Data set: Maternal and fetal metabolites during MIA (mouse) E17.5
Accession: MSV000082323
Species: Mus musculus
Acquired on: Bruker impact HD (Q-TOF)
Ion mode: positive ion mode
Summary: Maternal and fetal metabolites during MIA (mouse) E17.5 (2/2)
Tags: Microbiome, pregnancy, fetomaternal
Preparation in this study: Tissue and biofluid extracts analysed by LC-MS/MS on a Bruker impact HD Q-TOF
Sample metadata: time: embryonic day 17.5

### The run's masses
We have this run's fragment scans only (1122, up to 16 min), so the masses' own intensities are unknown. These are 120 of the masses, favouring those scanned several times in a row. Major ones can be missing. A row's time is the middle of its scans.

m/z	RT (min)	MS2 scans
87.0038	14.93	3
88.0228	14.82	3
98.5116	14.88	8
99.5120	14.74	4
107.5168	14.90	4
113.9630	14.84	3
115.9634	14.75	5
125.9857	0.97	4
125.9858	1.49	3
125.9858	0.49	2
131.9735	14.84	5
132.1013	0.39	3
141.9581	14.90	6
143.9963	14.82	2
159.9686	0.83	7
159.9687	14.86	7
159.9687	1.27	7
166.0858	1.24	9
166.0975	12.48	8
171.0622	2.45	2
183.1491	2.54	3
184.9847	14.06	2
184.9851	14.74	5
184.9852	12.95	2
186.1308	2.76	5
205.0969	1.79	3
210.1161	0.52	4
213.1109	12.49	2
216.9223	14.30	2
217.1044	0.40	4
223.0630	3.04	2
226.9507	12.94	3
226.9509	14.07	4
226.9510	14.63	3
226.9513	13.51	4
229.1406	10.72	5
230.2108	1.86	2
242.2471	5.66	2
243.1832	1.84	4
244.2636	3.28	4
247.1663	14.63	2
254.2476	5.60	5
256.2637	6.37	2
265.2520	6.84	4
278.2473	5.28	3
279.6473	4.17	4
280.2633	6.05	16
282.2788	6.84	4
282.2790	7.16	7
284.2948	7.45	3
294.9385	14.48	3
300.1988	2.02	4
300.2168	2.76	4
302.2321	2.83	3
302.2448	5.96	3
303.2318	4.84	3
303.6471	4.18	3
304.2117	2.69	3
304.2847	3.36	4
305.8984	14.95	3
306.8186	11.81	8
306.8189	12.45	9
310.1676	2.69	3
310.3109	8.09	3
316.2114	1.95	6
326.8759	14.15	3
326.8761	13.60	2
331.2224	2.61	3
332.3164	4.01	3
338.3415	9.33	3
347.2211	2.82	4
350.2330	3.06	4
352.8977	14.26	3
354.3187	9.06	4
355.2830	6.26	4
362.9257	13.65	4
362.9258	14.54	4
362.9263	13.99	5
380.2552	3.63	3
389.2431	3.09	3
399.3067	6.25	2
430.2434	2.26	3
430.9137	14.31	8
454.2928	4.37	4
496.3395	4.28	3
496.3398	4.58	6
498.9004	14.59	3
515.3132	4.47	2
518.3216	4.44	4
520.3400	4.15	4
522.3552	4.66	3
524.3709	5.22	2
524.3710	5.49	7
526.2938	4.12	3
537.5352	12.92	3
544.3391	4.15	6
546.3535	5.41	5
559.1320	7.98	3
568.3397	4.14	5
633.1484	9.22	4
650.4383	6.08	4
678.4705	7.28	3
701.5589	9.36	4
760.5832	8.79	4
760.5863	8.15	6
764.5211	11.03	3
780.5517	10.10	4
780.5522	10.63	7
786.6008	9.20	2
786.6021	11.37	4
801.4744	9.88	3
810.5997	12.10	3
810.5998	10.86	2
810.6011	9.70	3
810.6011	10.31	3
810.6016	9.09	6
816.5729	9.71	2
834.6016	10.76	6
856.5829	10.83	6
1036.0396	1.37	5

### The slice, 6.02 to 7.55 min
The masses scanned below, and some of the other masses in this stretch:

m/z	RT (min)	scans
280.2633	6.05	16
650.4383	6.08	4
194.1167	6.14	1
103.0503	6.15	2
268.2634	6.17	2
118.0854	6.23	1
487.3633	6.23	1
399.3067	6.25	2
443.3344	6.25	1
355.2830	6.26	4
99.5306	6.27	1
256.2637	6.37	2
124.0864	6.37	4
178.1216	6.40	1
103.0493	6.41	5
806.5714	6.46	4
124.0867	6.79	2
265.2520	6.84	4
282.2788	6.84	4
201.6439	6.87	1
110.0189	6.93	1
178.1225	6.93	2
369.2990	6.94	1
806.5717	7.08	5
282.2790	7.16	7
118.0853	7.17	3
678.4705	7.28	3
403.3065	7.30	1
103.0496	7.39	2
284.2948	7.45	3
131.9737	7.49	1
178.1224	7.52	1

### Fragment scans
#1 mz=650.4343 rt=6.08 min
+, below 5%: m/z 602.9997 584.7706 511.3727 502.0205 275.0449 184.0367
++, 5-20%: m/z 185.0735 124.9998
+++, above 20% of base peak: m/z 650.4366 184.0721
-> Tentatively the lipid PC 25:1;O (C33H64NO9P, [M+H]+). A better scan would help confirm this. Confidence 0.64.
Fragment ions:
m/z 124.9998 C2H6O4P+
m/z 184.0367 C4H11NO5P+
m/z 184.0721 C5H15NO4P+
m/z 511.3727 C26H56O7P+
m/z 650.4366 C33H65NO9P+ precursor

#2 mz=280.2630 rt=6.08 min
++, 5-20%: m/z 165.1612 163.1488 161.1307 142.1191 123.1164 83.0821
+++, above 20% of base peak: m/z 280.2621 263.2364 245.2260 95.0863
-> Ion formula C18H34NO+; adduct and structure open. Confidence 0.93.
Fragment ions:
m/z 95.0863 C7H11+
m/z 123.1164 C9H15+
m/z 163.1488 C12H19+
m/z 245.2260 C18H29+
m/z 263.2364 C18H31O+
m/z 280.2621 C18H34NO+ precursor

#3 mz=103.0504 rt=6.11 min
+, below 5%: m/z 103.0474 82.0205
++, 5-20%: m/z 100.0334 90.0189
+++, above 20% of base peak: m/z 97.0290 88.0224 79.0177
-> Tentative composition C3H7N2O2+. Much of the strong signal is not assigned to this ion.

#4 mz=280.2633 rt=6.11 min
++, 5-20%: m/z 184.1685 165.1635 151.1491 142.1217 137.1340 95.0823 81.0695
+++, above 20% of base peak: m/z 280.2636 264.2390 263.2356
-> Tentatively the lipid FA 18:2 amide (C18H33NO, [M+H]+). Confidence 0.58.
Fragment ions:
m/z 81.0695 C6H9+
m/z 142.1217 C8H16NO+
m/z 151.1491 C11H19+
m/z 165.1635 C12H21+
m/z 184.1685 C11H22NO+
m/z 263.2356 C18H31O+
m/z 280.2636 C18H34NO+ precursor

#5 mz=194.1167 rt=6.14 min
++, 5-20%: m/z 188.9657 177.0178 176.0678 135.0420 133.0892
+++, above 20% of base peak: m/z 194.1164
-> Tentative composition C11H16NO2+. A better scan would help confirm this.

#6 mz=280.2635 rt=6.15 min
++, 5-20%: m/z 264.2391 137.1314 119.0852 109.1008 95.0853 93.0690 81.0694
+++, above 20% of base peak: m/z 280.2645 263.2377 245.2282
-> Probably FA 18:2 amide, C18H33NO, as [M+H]+. Confidence 0.85.
Fragment ions:
m/z 81.0694 C6H9+
m/z 93.0690 C7H9+
m/z 95.0853 C7H11+
m/z 109.1008 C8H13+
m/z 119.0852 C9H11+
m/z 137.1314 C10H17+
m/z 245.2282 C18H29+
m/z 263.2377 C18H31O+
m/z 280.2645 C18H34NO+ precursor

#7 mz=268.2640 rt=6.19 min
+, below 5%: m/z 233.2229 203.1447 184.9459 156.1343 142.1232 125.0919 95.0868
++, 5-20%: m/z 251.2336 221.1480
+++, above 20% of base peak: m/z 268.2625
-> Tentative composition C17H34NO+.

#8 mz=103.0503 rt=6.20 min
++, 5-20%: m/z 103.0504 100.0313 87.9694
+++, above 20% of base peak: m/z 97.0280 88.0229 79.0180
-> Tentative composition C3H7N2O2+. Much of the strong signal is not assigned to this ion.

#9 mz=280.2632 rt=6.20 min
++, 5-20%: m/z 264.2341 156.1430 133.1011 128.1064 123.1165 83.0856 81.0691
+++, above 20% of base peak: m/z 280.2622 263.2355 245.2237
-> Tentatively the lipid FA 18:2 amide (C18H33NO, [M+H]+). Confidence 0.58.
Fragment ions:
m/z 81.0691 C6H9+
m/z 83.0856 C6H11+
m/z 123.1165 C9H15+
m/z 128.1064 C7H14NO+
m/z 133.1011 C10H13+
m/z 263.2355 C18H31O+
m/z 264.2341 C17H30NO+
m/z 280.2622 C18H34NO+ precursor

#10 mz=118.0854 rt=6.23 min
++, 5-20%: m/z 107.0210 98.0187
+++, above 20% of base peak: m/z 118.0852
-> Tentative composition C5H12NO2+. A better scan would help confirm this.

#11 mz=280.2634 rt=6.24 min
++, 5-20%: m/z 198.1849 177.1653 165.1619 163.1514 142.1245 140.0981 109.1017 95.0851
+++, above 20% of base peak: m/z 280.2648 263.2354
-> Tentatively the lipid FA 18:2 amide (C18H33NO, [M+H]+).

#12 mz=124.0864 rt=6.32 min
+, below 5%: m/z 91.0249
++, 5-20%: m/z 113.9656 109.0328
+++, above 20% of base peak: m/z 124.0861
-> Tentative composition C6H10N3+. A better scan would help confirm this.

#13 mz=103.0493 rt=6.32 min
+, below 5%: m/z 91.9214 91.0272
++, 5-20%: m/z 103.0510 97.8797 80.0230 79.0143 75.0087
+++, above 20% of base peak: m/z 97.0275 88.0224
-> Tentative composition C3H7N2O2+. A better scan would help confirm this. Much of the strong signal is not assigned to this ion.

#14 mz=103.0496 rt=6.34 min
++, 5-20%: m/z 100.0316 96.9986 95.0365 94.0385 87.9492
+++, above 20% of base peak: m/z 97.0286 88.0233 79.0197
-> Tentative composition C3H7N2O2+. A better scan would help confirm this. Much of the strong signal is not assigned to this ion.

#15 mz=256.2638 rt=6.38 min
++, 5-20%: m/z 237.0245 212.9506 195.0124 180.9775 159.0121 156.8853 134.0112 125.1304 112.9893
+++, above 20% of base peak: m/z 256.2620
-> Tentative composition C16H34NO+.

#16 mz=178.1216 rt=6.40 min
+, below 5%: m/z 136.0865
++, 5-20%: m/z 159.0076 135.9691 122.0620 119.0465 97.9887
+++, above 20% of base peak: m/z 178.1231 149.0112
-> Tentative composition C11H16NO+. A better scan would help confirm this.

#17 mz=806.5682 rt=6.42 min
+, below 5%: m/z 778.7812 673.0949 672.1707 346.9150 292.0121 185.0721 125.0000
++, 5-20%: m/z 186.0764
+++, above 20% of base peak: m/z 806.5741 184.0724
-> Lipid: PC 38:6 (C46H80NO8P, [M+H]+).
Fragment ions:
m/z 184.0724 C5H15NO4P+
m/z 806.5741 C46H81NO8P+ precursor

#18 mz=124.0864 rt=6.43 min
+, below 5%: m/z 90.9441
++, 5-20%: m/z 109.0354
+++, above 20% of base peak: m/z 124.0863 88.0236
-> Tentative composition C6H10N3+.

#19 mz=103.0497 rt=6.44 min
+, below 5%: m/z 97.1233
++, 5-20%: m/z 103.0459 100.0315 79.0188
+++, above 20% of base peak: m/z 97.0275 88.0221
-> Tentative composition C3H7N2O2+. A better scan would help confirm this. Much of the strong signal is not assigned to this ion.

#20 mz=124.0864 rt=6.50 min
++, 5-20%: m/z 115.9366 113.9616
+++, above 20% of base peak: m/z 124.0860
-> Tentative composition C6H10N3+. A better scan would help confirm this.

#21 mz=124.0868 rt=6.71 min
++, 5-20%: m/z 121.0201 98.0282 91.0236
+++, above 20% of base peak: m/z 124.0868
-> Tentative composition C6H10N3+.

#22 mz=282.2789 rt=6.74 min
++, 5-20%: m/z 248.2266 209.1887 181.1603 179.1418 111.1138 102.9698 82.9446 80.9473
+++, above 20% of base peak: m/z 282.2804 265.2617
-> Tentative composition C18H36NO+. Much of the strong signal is not assigned to this ion.

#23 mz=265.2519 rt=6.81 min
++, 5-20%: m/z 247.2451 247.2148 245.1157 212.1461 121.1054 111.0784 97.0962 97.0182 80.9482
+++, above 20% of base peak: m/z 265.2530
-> Ion formula C18H33O+; adduct and structure open. A better scan would help confirm this.

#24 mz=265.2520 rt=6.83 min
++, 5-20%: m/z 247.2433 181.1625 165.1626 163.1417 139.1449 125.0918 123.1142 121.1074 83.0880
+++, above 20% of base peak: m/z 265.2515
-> Ion formula C18H33O+; adduct and structure open.

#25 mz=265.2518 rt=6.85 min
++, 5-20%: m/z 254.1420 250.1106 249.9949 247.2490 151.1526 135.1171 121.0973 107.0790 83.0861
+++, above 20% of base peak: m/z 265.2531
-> Tentative composition C18H33O+. A better scan would help confirm this.

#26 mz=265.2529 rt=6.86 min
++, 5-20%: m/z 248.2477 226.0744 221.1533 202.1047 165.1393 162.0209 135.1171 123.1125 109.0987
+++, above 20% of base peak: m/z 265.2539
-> Tentative composition C18H33O+.

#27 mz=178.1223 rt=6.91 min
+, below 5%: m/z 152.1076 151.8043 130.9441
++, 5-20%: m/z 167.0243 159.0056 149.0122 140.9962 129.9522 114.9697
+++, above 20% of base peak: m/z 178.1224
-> Likely formula C11H15NO ([M+H]+, ion C11H16NO+).

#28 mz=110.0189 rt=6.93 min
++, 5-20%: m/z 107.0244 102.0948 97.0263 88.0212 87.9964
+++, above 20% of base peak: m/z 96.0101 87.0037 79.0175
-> Reads as inorganic or metal-containing ion. A better scan would help confirm this. Confidence 0.73.

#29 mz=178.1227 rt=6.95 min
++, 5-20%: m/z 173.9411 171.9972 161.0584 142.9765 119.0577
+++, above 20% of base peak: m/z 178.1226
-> Tentative composition C11H16NO+.

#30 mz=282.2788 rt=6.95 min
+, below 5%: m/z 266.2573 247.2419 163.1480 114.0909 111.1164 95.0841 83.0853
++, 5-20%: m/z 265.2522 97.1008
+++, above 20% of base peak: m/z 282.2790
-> Tentatively the lipid FA 18:1 amide (C18H35NO, [M+H]+). Confidence 0.51.
Fragment ions:
m/z 83.0853 C6H11+
m/z 97.1008 C7H13+
m/z 111.1164 C8H15+
m/z 114.0909 C6H12NO+
m/z 247.2419 C18H31+
m/z 265.2522 C18H33O+
m/z 282.2790 C18H36NO+ precursor

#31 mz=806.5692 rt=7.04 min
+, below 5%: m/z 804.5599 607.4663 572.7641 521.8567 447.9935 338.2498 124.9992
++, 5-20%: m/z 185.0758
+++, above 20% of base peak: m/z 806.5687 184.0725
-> phosphatidylcholine; PC 38:6; C46H80NO8P; [M+H]+.
Fragment ions:
m/z 184.0725 C5H15NO4P+
m/z 806.5687 C46H81NO8P+ precursor

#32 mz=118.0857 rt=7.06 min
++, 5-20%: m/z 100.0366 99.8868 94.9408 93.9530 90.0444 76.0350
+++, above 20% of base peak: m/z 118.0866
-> Tentative composition C5H12NO2+. A better scan would help confirm this.

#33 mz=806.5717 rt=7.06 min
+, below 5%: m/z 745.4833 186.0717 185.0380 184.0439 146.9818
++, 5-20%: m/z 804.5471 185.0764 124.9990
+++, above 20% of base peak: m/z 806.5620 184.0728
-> Likely formula C46H80NO8P ([M+H]+, ion C46H81NO8P+). Confidence 0.89. Likely class: Glycerophospholipids.
Fragment ions:
m/z 124.9990 C2H6O4P+
m/z 184.0728 C5H15NO4P+
m/z 806.5620 C46H81NO8P+ precursor

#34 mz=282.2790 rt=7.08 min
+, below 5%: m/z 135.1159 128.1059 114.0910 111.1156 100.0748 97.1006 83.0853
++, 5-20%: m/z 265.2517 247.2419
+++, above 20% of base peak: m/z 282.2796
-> Tentatively the lipid FA 18:1 amide (C18H35NO, [M+H]+). Confidence 0.51.
Fragment ions:
m/z 83.0853 C6H11+
m/z 97.1006 C7H13+
m/z 100.0748 C5H10NO+
m/z 111.1156 C8H15+
m/z 114.0910 C6H12NO+
m/z 128.1059 C7H14NO+
m/z 135.1159 C10H15+
m/z 247.2419 C18H31+
m/z 265.2517 C18H33O+
m/z 282.2796 C18H36NO+ precursor

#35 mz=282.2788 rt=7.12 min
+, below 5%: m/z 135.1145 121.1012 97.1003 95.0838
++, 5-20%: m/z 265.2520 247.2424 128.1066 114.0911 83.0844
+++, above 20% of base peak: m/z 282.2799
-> Tentatively the lipid FA 18:1 amide (C18H35NO, [M+H]+). Confidence 0.51.
Fragment ions:
m/z 83.0844 C6H11+
m/z 97.1003 C7H13+
m/z 114.0911 C6H12NO+
m/z 121.1012 C9H13+
m/z 128.1066 C7H14NO+
m/z 247.2424 C18H31+
m/z 265.2520 C18H33O+
m/z 282.2799 C18H36NO+ precursor

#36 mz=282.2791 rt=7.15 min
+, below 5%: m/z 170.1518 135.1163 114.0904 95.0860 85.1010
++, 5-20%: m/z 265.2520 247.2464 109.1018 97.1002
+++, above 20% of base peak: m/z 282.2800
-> Tentatively the lipid FA 18:1 amide (C18H35NO, [M+H]+). Confidence 0.55.
Fragment ions:
m/z 85.1010 C6H13+
m/z 95.0860 C7H11+
m/z 97.1002 C7H13+
m/z 109.1018 C8H13+
m/z 114.0904 C6H12NO+
m/z 135.1163 C10H15+
m/z 265.2520 C18H33O+
m/z 282.2800 C18H36NO+ precursor

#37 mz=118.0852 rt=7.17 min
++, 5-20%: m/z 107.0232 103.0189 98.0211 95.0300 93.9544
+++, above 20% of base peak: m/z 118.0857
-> Tentative composition C5H12NO2+. A better scan would help confirm this.

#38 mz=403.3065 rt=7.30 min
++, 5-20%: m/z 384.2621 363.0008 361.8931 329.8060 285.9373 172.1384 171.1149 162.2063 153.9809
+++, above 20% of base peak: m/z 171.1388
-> [M+H]+ of C22H42O6; a weak lead is Triethylene glycol bis(2-ethylhexanoate), CCCCC(CC)C(=O)OCCOCCOCCOC(=O)C(CC)CCCC or something close to it. Confidence 0.51.
Chance of each structure for C22H42O6 [M+H]+:
Triethylene glycol bis(2-ethylhexanoate), CCCCC(CC)C(=O)OCCOCCOCCOC(=O)C(CC)CCCC (0.16)
none of these (0.84)
Fragment ions:
m/z 171.1388 C10H19O2+

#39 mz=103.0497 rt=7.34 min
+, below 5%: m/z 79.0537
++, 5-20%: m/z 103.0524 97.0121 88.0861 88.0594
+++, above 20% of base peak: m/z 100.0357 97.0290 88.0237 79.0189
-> Tentative composition C3H7N2O2+. A better scan would help confirm this. Much of the strong signal is not assigned to this ion.

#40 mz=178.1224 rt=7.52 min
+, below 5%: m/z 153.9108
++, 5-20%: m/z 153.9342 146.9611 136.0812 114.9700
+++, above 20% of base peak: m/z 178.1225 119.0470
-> Tentative composition C11H16NO+. A better scan would help confirm this.

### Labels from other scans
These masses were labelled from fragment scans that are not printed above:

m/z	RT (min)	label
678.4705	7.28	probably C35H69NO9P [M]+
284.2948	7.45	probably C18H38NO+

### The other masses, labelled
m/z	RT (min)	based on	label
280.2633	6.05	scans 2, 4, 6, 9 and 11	likely FA 18:2 amide, C18H33NO [M+H]+
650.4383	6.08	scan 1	tentatively PC 25:1;O, C33H64NO9P [M+H]+
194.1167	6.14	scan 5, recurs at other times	tentatively C11H16NO2+ (perhaps background, or a peak's tail)
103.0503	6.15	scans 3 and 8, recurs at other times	tentatively C3H7N2O2+ (the spectrum may be mixed) (perhaps background, or a peak's tail)
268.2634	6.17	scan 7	tentatively C17H34NO+
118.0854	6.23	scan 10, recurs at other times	tentatively C5H12NO2+ (perhaps background, or a peak's tail)
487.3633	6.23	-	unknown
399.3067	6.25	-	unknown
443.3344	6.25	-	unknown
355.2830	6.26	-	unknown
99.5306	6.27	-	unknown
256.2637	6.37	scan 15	tentatively C16H34NO+
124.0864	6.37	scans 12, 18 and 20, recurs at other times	tentatively C6H10N3+ (perhaps background, or a peak's tail)
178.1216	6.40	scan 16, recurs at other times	tentatively C11H16NO+ (perhaps background, or a peak's tail)
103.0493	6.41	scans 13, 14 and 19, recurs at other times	tentatively C3H7N2O2+ (the spectrum may be mixed) (perhaps background, or a peak's tail)
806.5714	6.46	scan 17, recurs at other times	PC 38:6, C46H80NO8P [M+H]+ (perhaps background, or a peak's tail)
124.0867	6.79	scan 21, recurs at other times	tentatively C6H10N3+ (perhaps background, or a peak's tail)
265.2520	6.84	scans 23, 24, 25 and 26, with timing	probably [M+H-NH3]+ of the molecule that gives 282.2788 (tentatively FA 18:1 amide), usually a lab contaminant
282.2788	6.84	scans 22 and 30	tentatively FA 18:1 amide, C18H35NO [M+H]+, usually a lab contaminant
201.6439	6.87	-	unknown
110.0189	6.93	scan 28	probably an inorganic or metal-containing ion
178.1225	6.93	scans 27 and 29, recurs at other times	probably C11H15NO [M+H]+ (perhaps background, or a peak's tail)
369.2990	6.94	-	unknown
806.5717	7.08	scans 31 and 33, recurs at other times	PC 38:6, C46H80NO8P [M+H]+ (perhaps background, or a peak's tail)
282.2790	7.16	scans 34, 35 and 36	tentatively FA 18:1 amide, C18H35NO [M+H]+, usually a lab contaminant
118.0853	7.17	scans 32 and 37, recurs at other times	tentatively C5H12NO2+ (perhaps background, or a peak's tail)
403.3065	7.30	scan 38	tentatively Triethylene glycol bis(2-ethylhexanoate) or an isomer, C22H42O6 [M+H]+, usually a lab contaminant
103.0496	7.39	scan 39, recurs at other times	tentatively C3H7N2O2+ (the spectrum may be mixed) (perhaps background, or a peak's tail)
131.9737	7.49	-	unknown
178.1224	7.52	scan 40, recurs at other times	tentatively C11H16NO+ (perhaps background, or a peak's tail)

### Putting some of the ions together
- At 6.84 min, 2 masses probably come from one molecule, tentatively FA 18:1 amide (C18H35NO), usually a lab contaminant: 282.2788 [M+H]+ and 265.2520 [M+H-NH3]+.